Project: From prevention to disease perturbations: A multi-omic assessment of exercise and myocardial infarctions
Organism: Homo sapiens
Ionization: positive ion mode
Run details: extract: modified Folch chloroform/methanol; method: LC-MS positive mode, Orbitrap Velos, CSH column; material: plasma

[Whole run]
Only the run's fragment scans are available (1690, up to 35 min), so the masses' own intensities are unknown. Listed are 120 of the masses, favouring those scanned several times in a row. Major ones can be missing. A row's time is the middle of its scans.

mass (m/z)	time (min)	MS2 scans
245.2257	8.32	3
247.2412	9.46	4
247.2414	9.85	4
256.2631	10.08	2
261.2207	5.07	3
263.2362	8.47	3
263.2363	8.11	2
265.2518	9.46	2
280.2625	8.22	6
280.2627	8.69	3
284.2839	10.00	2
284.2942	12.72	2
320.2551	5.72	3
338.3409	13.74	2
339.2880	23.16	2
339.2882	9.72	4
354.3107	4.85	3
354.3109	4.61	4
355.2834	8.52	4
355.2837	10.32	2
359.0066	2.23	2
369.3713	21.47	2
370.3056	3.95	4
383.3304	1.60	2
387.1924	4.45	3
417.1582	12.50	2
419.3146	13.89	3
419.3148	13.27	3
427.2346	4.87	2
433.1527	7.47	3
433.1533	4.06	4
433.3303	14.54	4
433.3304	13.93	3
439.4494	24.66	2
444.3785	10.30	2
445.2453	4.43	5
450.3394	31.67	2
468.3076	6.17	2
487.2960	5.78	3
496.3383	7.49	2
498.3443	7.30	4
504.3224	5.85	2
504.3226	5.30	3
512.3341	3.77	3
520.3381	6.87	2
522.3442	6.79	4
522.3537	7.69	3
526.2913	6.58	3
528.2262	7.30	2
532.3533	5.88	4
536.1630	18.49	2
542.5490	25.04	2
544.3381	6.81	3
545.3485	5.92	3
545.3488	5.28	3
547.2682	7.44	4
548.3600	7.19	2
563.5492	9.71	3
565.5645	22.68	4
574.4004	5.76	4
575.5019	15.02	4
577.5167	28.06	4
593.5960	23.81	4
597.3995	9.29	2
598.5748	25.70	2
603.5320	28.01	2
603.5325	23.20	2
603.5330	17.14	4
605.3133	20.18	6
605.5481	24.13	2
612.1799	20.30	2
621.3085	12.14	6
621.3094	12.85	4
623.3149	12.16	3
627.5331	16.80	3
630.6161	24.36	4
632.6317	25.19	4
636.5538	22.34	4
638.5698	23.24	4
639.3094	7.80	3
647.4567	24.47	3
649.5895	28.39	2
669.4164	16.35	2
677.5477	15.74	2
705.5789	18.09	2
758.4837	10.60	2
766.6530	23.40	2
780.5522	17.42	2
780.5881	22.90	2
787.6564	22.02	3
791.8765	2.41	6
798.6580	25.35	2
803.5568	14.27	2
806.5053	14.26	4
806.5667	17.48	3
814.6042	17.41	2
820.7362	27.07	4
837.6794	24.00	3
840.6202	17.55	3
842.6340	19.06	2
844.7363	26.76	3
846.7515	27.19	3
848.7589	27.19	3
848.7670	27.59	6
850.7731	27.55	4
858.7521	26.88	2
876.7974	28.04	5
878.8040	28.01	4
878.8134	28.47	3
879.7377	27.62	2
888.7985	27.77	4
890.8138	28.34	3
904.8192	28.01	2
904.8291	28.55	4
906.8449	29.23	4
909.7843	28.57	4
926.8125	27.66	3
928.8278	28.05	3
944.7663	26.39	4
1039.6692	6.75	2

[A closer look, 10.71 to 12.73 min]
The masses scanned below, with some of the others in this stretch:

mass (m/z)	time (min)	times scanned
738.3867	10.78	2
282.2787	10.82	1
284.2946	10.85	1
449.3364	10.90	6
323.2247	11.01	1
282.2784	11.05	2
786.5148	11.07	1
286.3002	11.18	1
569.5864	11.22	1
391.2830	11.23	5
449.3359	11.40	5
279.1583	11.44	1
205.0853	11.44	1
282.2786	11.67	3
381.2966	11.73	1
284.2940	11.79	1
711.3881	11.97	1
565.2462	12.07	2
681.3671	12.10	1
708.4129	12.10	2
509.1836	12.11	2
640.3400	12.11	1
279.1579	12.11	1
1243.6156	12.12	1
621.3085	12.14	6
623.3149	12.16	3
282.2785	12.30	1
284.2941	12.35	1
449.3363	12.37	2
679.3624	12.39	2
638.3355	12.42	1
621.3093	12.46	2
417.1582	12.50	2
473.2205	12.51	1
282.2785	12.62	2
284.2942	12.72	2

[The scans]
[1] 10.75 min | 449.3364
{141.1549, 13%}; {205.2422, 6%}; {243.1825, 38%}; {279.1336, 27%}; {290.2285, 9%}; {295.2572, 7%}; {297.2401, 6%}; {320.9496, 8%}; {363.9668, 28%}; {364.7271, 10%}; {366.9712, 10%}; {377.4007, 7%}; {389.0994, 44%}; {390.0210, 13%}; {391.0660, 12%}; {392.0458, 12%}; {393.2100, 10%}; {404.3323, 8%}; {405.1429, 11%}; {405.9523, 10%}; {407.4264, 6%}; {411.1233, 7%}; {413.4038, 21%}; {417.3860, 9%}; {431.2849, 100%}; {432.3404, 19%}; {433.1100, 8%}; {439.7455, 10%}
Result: Ion formula probably C26H45N2O4+. A better scan would help confirm this.

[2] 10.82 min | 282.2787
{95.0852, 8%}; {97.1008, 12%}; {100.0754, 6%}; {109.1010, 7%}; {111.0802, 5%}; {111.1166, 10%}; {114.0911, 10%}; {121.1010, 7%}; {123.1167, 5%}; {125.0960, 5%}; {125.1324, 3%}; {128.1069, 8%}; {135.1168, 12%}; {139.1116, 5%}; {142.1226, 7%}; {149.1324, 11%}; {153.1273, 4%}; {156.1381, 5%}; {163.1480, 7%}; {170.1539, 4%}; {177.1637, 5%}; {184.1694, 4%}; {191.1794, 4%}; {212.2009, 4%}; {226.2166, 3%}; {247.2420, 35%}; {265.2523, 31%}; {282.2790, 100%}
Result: Lipid FA 18:1 amide (C18H35NO, [M+H]+), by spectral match. Double-bond position and branching are not determined. Belongs to fatty acid amide.
Assigned peaks:
- 282.2790 = C18H36NO+ precursor
- 265.2523 = C18H33O+ (NH3 lost)
- 247.2420 = C18H31+ (H2O + NH3 lost)
- 226.2166 = C14H28NO+ (C4H8 lost)
- 212.2009 = C13H26NO+ (C5H10 lost)
- 184.1694 = C11H22NO+ (C7H14 lost)
- 170.1539 = C10H20NO+
- 156.1381 = C9H18NO+
- 153.1273 = C10H17O+
- 149.1324 = C11H17+
- 142.1226 = C8H16NO+
- 139.1116 = C9H15O+
- 135.1168 = C10H15+
- 128.1069 = C7H14NO+
- 125.1324 = C9H17+
- 125.0960 = C8H13O+
- 123.1167 = C9H15+
- 121.1010 = C9H13+
- 114.0911 = C6H12NO+
- 111.1166 = C8H15+
- 111.0802 = C7H11O+
- 109.1010 = C8H13+
- 100.0754 = C5H10NO+
- 97.1008 = C7H13+
- 95.0852 = C7H11+

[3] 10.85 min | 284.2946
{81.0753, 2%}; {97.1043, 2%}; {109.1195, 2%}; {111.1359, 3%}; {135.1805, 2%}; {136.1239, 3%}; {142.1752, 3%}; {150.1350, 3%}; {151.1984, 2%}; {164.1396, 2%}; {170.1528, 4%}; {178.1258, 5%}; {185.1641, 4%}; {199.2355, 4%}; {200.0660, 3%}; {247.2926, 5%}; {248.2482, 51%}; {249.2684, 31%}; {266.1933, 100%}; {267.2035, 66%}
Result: Ion formula probably C18H38NO+. A better scan would help confirm this. Some main peaks are unassigned, so the spectrum may be mixed.

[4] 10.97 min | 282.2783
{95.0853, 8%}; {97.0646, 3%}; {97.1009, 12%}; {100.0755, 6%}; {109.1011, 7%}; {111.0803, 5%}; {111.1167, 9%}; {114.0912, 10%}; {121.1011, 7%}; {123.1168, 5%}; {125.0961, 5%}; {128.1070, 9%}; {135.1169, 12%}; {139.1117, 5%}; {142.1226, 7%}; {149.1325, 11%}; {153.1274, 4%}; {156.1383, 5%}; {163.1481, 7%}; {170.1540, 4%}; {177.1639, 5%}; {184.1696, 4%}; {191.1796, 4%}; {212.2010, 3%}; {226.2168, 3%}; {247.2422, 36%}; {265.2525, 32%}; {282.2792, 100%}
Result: C18H35NO, seen as [M+H]+: FA 18:1 amide. The chain is known only by its carbons and double bonds.
Assigned peaks:
- 282.2792 = C18H36NO+ precursor
- 265.2525 = C18H33O+ (NH3 lost)
- 247.2422 = C18H31+ (H2O + NH3 lost)
- 226.2168 = C14H28NO+ (C4H8 lost)
- 212.2010 = C13H26NO+ (C5H10 lost)
- 184.1696 = C11H22NO+ (C7H14 lost)
- 170.1540 = C10H20NO+
- 156.1383 = C9H18NO+
- 153.1274 = C10H17O+
- 149.1325 = C11H17+
- 142.1226 = C8H16NO+
- 139.1117 = C9H15O+
- 135.1169 = C10H15+
- 128.1070 = C7H14NO+
- 125.0961 = C8H13O+
- 123.1168 = C9H15+
- 121.1011 = C9H13+
- 114.0912 = C6H12NO+
- 111.1167 = C8H15+
- 111.0803 = C7H11O+
- 109.1011 = C8H13+
- 100.0755 = C5H10NO+
- 97.1009 = C7H13+
- 97.0646 = C6H9O+
- 95.0853 = C7H11+

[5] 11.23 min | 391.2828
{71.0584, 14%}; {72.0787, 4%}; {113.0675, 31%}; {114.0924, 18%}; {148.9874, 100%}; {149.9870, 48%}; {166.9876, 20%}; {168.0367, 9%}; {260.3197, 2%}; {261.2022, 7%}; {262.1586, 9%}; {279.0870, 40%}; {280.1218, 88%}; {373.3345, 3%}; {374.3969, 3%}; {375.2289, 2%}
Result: Ion formula probably C24H39O4+. A better scan would help confirm this. Some main peaks are unassigned, so the spectrum may be mixed.

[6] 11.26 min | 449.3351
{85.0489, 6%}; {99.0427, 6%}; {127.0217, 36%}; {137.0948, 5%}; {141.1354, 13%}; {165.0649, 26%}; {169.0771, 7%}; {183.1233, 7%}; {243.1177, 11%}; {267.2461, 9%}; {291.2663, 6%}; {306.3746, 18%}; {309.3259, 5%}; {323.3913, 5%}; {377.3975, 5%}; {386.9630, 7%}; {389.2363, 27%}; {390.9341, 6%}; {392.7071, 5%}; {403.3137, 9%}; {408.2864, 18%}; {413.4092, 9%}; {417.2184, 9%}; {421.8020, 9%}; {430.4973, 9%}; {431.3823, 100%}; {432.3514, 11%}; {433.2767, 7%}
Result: Ion formula probably C26H45N2O4+. A better scan would help confirm this.

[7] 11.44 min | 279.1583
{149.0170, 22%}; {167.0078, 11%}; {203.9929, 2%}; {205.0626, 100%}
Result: Ion formula probably C16H23O4+. A better scan would help confirm this. Some main peaks are unassigned, so the spectrum may be mixed.

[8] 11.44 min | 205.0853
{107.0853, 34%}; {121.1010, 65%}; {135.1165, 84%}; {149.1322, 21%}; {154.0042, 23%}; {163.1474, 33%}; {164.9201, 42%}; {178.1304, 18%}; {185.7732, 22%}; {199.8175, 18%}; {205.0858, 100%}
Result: Ion formula C12H13O3+; adduct and structure open. A better scan would help confirm this.

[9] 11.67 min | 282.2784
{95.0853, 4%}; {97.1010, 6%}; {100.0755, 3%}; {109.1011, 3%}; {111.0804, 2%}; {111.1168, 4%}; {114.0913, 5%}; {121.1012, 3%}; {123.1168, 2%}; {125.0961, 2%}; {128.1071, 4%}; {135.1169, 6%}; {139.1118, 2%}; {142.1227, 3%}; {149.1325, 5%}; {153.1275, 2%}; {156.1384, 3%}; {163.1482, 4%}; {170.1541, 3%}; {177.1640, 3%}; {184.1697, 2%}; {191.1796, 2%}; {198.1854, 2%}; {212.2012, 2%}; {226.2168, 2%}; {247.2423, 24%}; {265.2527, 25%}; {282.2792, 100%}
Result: Tentatively the lipid FA 18:1 amide (C18H35NO, [M+H]+). Estimated probability 0.61.
Assigned peaks:
- 282.2792 = C18H36NO+ precursor
- 265.2527 = C18H33O+ (NH3 lost)
- 247.2423 = C18H31+ (H2O + NH3 lost)
- 226.2168 = C14H28NO+ (C4H8 lost)
- 212.2012 = C13H26NO+ (C5H10 lost)
- 198.1854 = C12H24NO+ (C6H12 lost)
- 184.1697 = C11H22NO+ (C7H14 lost)
- 170.1541 = C10H20NO+
- 156.1384 = C9H18NO+
- 153.1275 = C10H17O+
- 149.1325 = C11H17+
- 142.1227 = C8H16NO+
- 139.1118 = C9H15O+
- 135.1169 = C10H15+
- 128.1071 = C7H14NO+
- 125.0961 = C8H13O+
- 123.1168 = C9H15+
- 121.1012 = C9H13+
- 114.0913 = C6H12NO+
- 111.1168 = C8H15+
- 111.0804 = C7H11O+
- 109.1011 = C8H13+
- 100.0755 = C5H10NO+
- 97.1010 = C7H13+
- 95.0853 = C7H11+

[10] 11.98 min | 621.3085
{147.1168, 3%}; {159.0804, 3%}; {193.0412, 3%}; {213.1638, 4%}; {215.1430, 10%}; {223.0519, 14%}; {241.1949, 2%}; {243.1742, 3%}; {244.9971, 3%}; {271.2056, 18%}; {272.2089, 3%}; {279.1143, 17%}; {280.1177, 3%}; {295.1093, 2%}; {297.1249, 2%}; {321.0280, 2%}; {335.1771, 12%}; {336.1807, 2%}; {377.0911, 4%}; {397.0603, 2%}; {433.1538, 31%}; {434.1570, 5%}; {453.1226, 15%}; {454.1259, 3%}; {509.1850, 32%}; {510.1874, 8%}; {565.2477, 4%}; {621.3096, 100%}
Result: Likely formula C33H50O7P2 ([M+H]+, ion C33H51O7P2+). Estimated probability 0.95.
Assigned peaks:
- 621.3096 = C33H51O7P2+ precursor
- 565.2477 = C29H43O7P2+ (C4H8 lost)
- 509.1850 = C25H35O7P2+
- 453.1226 = C21H27O7P2+
- 433.1538 = C19H31O7P2+
- 397.0603 = C17H19O7P2+
- 377.0911 = C15H23O7P2+
- 335.1771 = C19H28O3P+
- 321.0280 = C11H15O7P2+
- 297.1249 = C15H22O4P+
- 295.1093 = C15H20O4P+
- 279.1143 = C15H20O3P+
- 271.2056 = C19H27O+
- 244.9971 = C5H11O7P2+
- 243.1742 = C17H23O+
- 241.1949 = C18H25+
- 223.0519 = C11H12O3P+
- 215.1430 = C15H19O+
- 213.1638 = C16H21+
- 159.0804 = C11H11O+
- 147.1168 = C11H15+

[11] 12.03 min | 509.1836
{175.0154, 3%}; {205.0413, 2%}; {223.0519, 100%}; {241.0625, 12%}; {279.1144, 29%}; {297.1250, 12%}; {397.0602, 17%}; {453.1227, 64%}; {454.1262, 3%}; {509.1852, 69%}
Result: Likely metal adduct ion. Estimated probability 0.66.

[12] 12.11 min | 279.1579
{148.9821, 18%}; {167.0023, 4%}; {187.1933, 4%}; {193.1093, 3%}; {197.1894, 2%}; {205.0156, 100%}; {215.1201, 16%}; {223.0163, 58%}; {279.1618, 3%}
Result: Ion formula C16H23O4+; adduct and structure open. A better scan would help confirm this. Some main peaks are unassigned, so the spectrum may be mixed.

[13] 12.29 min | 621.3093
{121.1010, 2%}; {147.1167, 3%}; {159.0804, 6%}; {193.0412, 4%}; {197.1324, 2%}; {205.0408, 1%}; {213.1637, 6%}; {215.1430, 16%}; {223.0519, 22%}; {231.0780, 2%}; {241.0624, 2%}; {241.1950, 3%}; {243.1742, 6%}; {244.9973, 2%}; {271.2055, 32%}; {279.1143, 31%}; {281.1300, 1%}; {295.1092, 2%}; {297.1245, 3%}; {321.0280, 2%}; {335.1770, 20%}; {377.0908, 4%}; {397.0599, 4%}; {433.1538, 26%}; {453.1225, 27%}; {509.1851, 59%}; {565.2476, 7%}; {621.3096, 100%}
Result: Likely formula C33H50O7P2 ([M+H]+, ion C33H51O7P2+). Estimated probability 0.96. Likely class: Benzene and substituted derivatives.
Assigned peaks:
- 621.3096 = C33H51O7P2+ precursor
- 565.2476 = C29H43O7P2+ (C4H8 lost)
- 509.1851 = C25H35O7P2+
- 453.1225 = C21H27O7P2+
- 433.1538 = C19H31O7P2+
- 397.0599 = C17H19O7P2+
- 377.0908 = C15H23O7P2+
- 335.1770 = C19H28O3P+
- 297.1245 = C15H22O4P+
- 279.1143 = C15H20O3P+
- 271.2055 = C19H27O+
- 244.9973 = C5H11O7P2+
- 243.1742 = C17H23O+
- 241.1950 = C18H25+
- 223.0519 = C11H12O3P+
- 215.1430 = C15H19O+
- 213.1637 = C16H21+
- 159.0804 = C11H11O+
- 147.1167 = C11H15+

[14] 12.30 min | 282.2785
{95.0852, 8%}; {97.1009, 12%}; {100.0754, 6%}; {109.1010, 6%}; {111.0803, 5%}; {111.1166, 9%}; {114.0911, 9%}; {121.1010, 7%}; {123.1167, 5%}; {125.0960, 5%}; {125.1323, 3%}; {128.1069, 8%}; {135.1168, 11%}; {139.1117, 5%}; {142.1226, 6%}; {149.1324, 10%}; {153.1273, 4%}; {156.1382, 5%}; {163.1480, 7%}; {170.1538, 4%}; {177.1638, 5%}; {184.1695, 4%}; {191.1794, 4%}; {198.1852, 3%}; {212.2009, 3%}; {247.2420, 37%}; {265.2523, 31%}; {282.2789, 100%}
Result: [M+H]+ of FA 18:1 amide, C18H35NO; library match, given at the level the spectrum supports. The chain is known only by its carbons and double bonds. (fatty acid amide).
Assigned peaks:
- 282.2789 = C18H36NO+ precursor
- 265.2523 = C18H33O+ (NH3 lost)
- 247.2420 = C18H31+ (H2O + NH3 lost)
- 212.2009 = C13H26NO+ (C5H10 lost)
- 198.1852 = C12H24NO+ (C6H12 lost)
- 184.1695 = C11H22NO+ (C7H14 lost)
- 170.1538 = C10H20NO+
- 156.1382 = C9H18NO+
- 153.1273 = C10H17O+
- 149.1324 = C11H17+
- 142.1226 = C8H16NO+
- 139.1117 = C9H15O+
- 135.1168 = C10H15+
- 128.1069 = C7H14NO+
- 125.1323 = C9H17+
- 125.0960 = C8H13O+
- 123.1167 = C9H15+
- 121.1010 = C9H13+
- 114.0911 = C6H12NO+
- 111.1166 = C8H15+
- 111.0803 = C7H11O+
- 109.1010 = C8H13+
- 100.0754 = C5H10NO+
- 97.1009 = C7H13+
- 95.0852 = C7H11+

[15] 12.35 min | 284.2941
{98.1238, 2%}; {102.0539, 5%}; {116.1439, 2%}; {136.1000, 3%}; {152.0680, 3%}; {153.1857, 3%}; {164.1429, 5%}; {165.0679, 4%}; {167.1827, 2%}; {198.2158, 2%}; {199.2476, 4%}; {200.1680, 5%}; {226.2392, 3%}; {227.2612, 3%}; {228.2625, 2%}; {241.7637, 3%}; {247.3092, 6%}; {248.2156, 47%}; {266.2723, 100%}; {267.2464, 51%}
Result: Ion formula probably C18H38NO+. Some main peaks are unassigned, so the spectrum may be mixed.

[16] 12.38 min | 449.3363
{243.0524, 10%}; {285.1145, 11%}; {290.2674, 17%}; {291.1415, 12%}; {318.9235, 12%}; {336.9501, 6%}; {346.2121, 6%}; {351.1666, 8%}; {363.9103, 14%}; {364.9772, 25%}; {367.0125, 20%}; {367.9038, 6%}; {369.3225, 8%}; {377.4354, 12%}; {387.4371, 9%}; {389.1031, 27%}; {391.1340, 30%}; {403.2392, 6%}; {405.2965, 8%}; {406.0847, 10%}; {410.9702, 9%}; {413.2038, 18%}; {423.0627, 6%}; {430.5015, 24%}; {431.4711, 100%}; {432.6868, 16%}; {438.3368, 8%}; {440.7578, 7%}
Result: Ion formula probably C26H45N2O4+. A better scan would help confirm this. Some main peaks are unassigned, so the spectrum may be mixed.

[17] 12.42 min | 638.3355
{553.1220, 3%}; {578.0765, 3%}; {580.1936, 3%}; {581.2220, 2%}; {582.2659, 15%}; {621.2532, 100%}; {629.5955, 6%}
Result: Ion formula probably C33H54NO7P2+. Another ion of the same compound would help confirm this. Some main peaks are unassigned, so the spectrum may be mixed.

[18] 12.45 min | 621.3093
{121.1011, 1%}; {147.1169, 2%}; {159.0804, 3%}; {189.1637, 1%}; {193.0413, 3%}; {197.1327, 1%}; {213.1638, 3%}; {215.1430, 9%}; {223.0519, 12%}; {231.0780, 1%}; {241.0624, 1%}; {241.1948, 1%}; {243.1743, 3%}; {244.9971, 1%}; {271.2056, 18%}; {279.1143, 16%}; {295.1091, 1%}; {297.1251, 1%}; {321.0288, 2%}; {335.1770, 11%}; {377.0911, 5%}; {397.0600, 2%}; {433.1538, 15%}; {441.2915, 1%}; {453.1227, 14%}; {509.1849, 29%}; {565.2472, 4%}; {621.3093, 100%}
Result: Likely formula C33H50O7P2 ([M+H]+, ion C33H51O7P2+). Estimated probability 0.96. Likely class: Benzene and substituted derivatives.
Assigned peaks:
- 621.3093 = C33H51O7P2+ precursor
- 565.2472 = C29H43O7P2+ (C4H8 lost)
- 509.1849 = C25H35O7P2+
- 453.1227 = C21H27O7P2+
- 433.1538 = C19H31O7P2+
- 397.0600 = C17H19O7P2+
- 377.0911 = C15H23O7P2+
- 335.1770 = C19H28O3P+
- 321.0288 = C11H15O7P2+
- 297.1251 = C15H22O4P+
- 279.1143 = C15H20O3P+
- 271.2056 = C19H27O+
- 244.9971 = C5H11O7P2+
- 243.1743 = C17H23O+
- 241.1948 = C18H25+
- 241.0624 = C11H14O4P+
- 223.0519 = C11H12O3P+
- 215.1430 = C15H19O+
- 213.1638 = C16H21+
- 159.0804 = C11H11O+
- 147.1169 = C11H15+

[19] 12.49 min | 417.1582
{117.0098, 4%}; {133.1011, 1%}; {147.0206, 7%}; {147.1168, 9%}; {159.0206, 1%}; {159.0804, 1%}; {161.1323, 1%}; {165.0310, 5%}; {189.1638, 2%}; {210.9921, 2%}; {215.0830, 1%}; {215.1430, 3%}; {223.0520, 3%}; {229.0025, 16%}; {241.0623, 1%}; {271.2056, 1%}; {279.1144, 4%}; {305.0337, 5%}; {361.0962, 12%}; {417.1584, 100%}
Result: [M+H]+ of C19H30O6P2; best candidate, uncertain: CC(C)(C)c1ccc(OP2OCC3(COP(O)OC3)CO2)c(C(C)(C)C)c1. Estimated probability 0.58.
Assigned peaks:
- 417.1584 = C19H31O6P2+ precursor
- 361.0962 = C15H23O6P2+ (C4H8 lost)
- 305.0337 = C11H15O6P2+
- 279.1144 = C15H20O3P+
- 229.0025 = C5H11O6P2+
- 223.0520 = C11H12O3P+
- 215.1430 = C15H19O+
- 215.0830 = C10H16O3P+
- 210.9921 = C5H9O5P2+
- 189.1638 = C14H21+
- 161.1323 = C12H17+
- 159.0804 = C11H11O+
- 159.0206 = C6H8O3P+
- 147.1168 = C11H15+
- 147.0206 = C5H8O3P+
- 133.1011 = C10H13+
Candidates for C19H30O6P2 [M+H]+, with the chance of each:
- 0.58 CC(C)(C)c1ccc(OP2OCC3(COP(O)OC3)CO2)c(C(C)(C)C)c1
- 0.42 something else

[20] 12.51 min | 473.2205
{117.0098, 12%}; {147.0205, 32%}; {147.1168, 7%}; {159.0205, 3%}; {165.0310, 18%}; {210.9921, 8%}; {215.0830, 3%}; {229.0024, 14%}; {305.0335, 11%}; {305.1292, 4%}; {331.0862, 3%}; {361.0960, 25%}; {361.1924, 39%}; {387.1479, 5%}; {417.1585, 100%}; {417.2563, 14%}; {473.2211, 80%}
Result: Losses from the precursor: C4H8 to 417.1585. By mass alone: 147.1168 C11H15+. Ranked ion formulas (unconfirmed): C23H39O6P2+, score 0.37. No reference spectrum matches.

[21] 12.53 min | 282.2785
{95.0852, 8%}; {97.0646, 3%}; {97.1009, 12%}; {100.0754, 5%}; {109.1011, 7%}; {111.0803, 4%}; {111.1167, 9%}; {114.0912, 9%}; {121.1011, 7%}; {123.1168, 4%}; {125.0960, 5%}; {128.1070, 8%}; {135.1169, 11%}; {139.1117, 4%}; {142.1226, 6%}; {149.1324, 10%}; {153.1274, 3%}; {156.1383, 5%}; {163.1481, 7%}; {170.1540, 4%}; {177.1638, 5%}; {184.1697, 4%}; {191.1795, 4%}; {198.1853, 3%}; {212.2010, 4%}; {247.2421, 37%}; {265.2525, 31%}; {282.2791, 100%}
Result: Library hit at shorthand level: FA 18:1 amide | C18H35NO | [M+H]+. Compound class: fatty acid amide.
Assigned peaks:
- 282.2791 = C18H36NO+ precursor
- 265.2525 = C18H33O+ (NH3 lost)
- 247.2421 = C18H31+ (H2O + NH3 lost)
- 212.2010 = C13H26NO+ (C5H10 lost)
- 198.1853 = C12H24NO+ (C6H12 lost)
- 184.1697 = C11H22NO+ (C7H14 lost)
- 170.1540 = C10H20NO+
- 156.1383 = C9H18NO+
- 153.1274 = C10H17O+
- 149.1324 = C11H17+
- 142.1226 = C8H16NO+
- 139.1117 = C9H15O+
- 135.1169 = C10H15+
- 128.1070 = C7H14NO+
- 125.0960 = C8H13O+
- 123.1168 = C9H15+
- 121.1011 = C9H13+
- 114.0912 = C6H12NO+
- 111.1167 = C8H15+
- 111.0803 = C7H11O+
- 109.1011 = C8H13+
- 100.0754 = C5H10NO+
- 97.1009 = C7H13+
- 97.0646 = C6H9O+
- 95.0852 = C7H11+

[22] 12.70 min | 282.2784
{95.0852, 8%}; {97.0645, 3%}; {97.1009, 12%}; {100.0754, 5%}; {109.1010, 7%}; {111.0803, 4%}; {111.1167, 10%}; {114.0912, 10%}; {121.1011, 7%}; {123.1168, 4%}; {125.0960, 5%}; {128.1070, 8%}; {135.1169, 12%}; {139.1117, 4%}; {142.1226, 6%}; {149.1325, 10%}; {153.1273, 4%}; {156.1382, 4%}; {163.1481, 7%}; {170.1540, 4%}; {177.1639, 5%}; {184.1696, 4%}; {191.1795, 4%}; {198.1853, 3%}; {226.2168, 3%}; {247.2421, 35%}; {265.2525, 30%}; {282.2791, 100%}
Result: FA 18:1 amide, C18H35NO, [M+H]+ (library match).
Assigned peaks:
- 282.2791 = C18H36NO+ precursor
- 265.2525 = C18H33O+ (NH3 lost)
- 247.2421 = C18H31+ (H2O + NH3 lost)
- 226.2168 = C14H28NO+ (C4H8 lost)
- 198.1853 = C12H24NO+ (C6H12 lost)
- 184.1696 = C11H22NO+ (C7H14 lost)
- 170.1540 = C10H20NO+
- 156.1382 = C9H18NO+
- 153.1273 = C10H17O+
- 149.1325 = C11H17+
- 142.1226 = C8H16NO+
- 139.1117 = C9H15O+
- 135.1169 = C10H15+
- 128.1070 = C7H14NO+
- 125.0960 = C8H13O+
- 123.1168 = C9H15+
- 121.1011 = C9H13+
- 114.0912 = C6H12NO+
- 111.1167 = C8H15+
- 111.0803 = C7H11O+
- 109.1010 = C8H13+
- 100.0754 = C5H10NO+
- 97.1009 = C7H13+
- 97.0645 = C6H9O+
- 95.0852 = C7H11+

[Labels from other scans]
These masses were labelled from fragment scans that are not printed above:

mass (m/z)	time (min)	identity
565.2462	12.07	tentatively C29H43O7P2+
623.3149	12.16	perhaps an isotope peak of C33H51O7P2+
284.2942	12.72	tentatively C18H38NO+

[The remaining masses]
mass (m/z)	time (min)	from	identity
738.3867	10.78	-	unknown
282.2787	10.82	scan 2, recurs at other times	putatively FA 18:1 amide, C18H35NO [M+H]+, usually a lab contaminant (perhaps background, or a peak's tail)
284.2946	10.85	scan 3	tentatively C18H38NO+ (the spectrum may be mixed)
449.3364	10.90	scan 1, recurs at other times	tentatively C26H45N2O4+ (perhaps background, or a peak's tail)
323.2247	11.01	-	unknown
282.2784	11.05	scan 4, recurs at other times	putatively FA 18:1 amide, C18H35NO [M+H]+, usually a lab contaminant (perhaps background, or a peak's tail)
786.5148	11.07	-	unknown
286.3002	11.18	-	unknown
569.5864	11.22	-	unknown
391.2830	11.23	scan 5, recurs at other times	tentatively C24H39O4+ (the spectrum may be mixed) (perhaps background, or a peak's tail)
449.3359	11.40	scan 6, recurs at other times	tentatively C26H45N2O4+ (perhaps background, or a peak's tail)
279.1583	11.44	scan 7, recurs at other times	tentatively C16H23O4+ (the spectrum may be mixed) (perhaps background, or a peak's tail)
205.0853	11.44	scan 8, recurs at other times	probably C12H13O3+ (perhaps background, or a peak's tail)
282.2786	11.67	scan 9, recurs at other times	tentatively FA 18:1 amide, C18H35NO [M+H]+, usually a lab contaminant (perhaps background, or a peak's tail)
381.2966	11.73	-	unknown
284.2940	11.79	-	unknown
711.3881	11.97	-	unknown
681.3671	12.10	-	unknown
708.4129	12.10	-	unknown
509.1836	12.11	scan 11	probably a metal adduct ion
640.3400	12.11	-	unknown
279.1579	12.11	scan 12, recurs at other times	probably C16H23O4+ (the spectrum may be mixed) (perhaps background, or a peak's tail)
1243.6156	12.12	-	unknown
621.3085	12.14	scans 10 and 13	probably C33H50O7P2 [M+H]+
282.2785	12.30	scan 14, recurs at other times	putatively FA 18:1 amide, C18H35NO [M+H]+, usually a lab contaminant (perhaps background, or a peak's tail)
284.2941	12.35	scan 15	tentatively C18H38NO+ (the spectrum may be mixed)
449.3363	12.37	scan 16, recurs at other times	tentatively C26H45N2O4+ (the spectrum may be mixed) (perhaps background, or a peak's tail)
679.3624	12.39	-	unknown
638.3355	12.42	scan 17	tentatively C33H54NO7P2+ (the spectrum may be mixed)
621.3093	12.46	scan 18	probably C33H50O7P2 [M+H]+
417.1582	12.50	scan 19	tentatively CC(C)(C)c1ccc(OP2OCC3(COP(O)OC3)CO2)c(C(C)(C)C)c1, C19H30O6P2 [M+H]+, usually a lab contaminant
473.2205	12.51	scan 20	unknown
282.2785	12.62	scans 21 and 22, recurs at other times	putatively FA 18:1 amide, C18H35NO [M+H]+, usually a lab contaminant (perhaps background, or a peak's tail)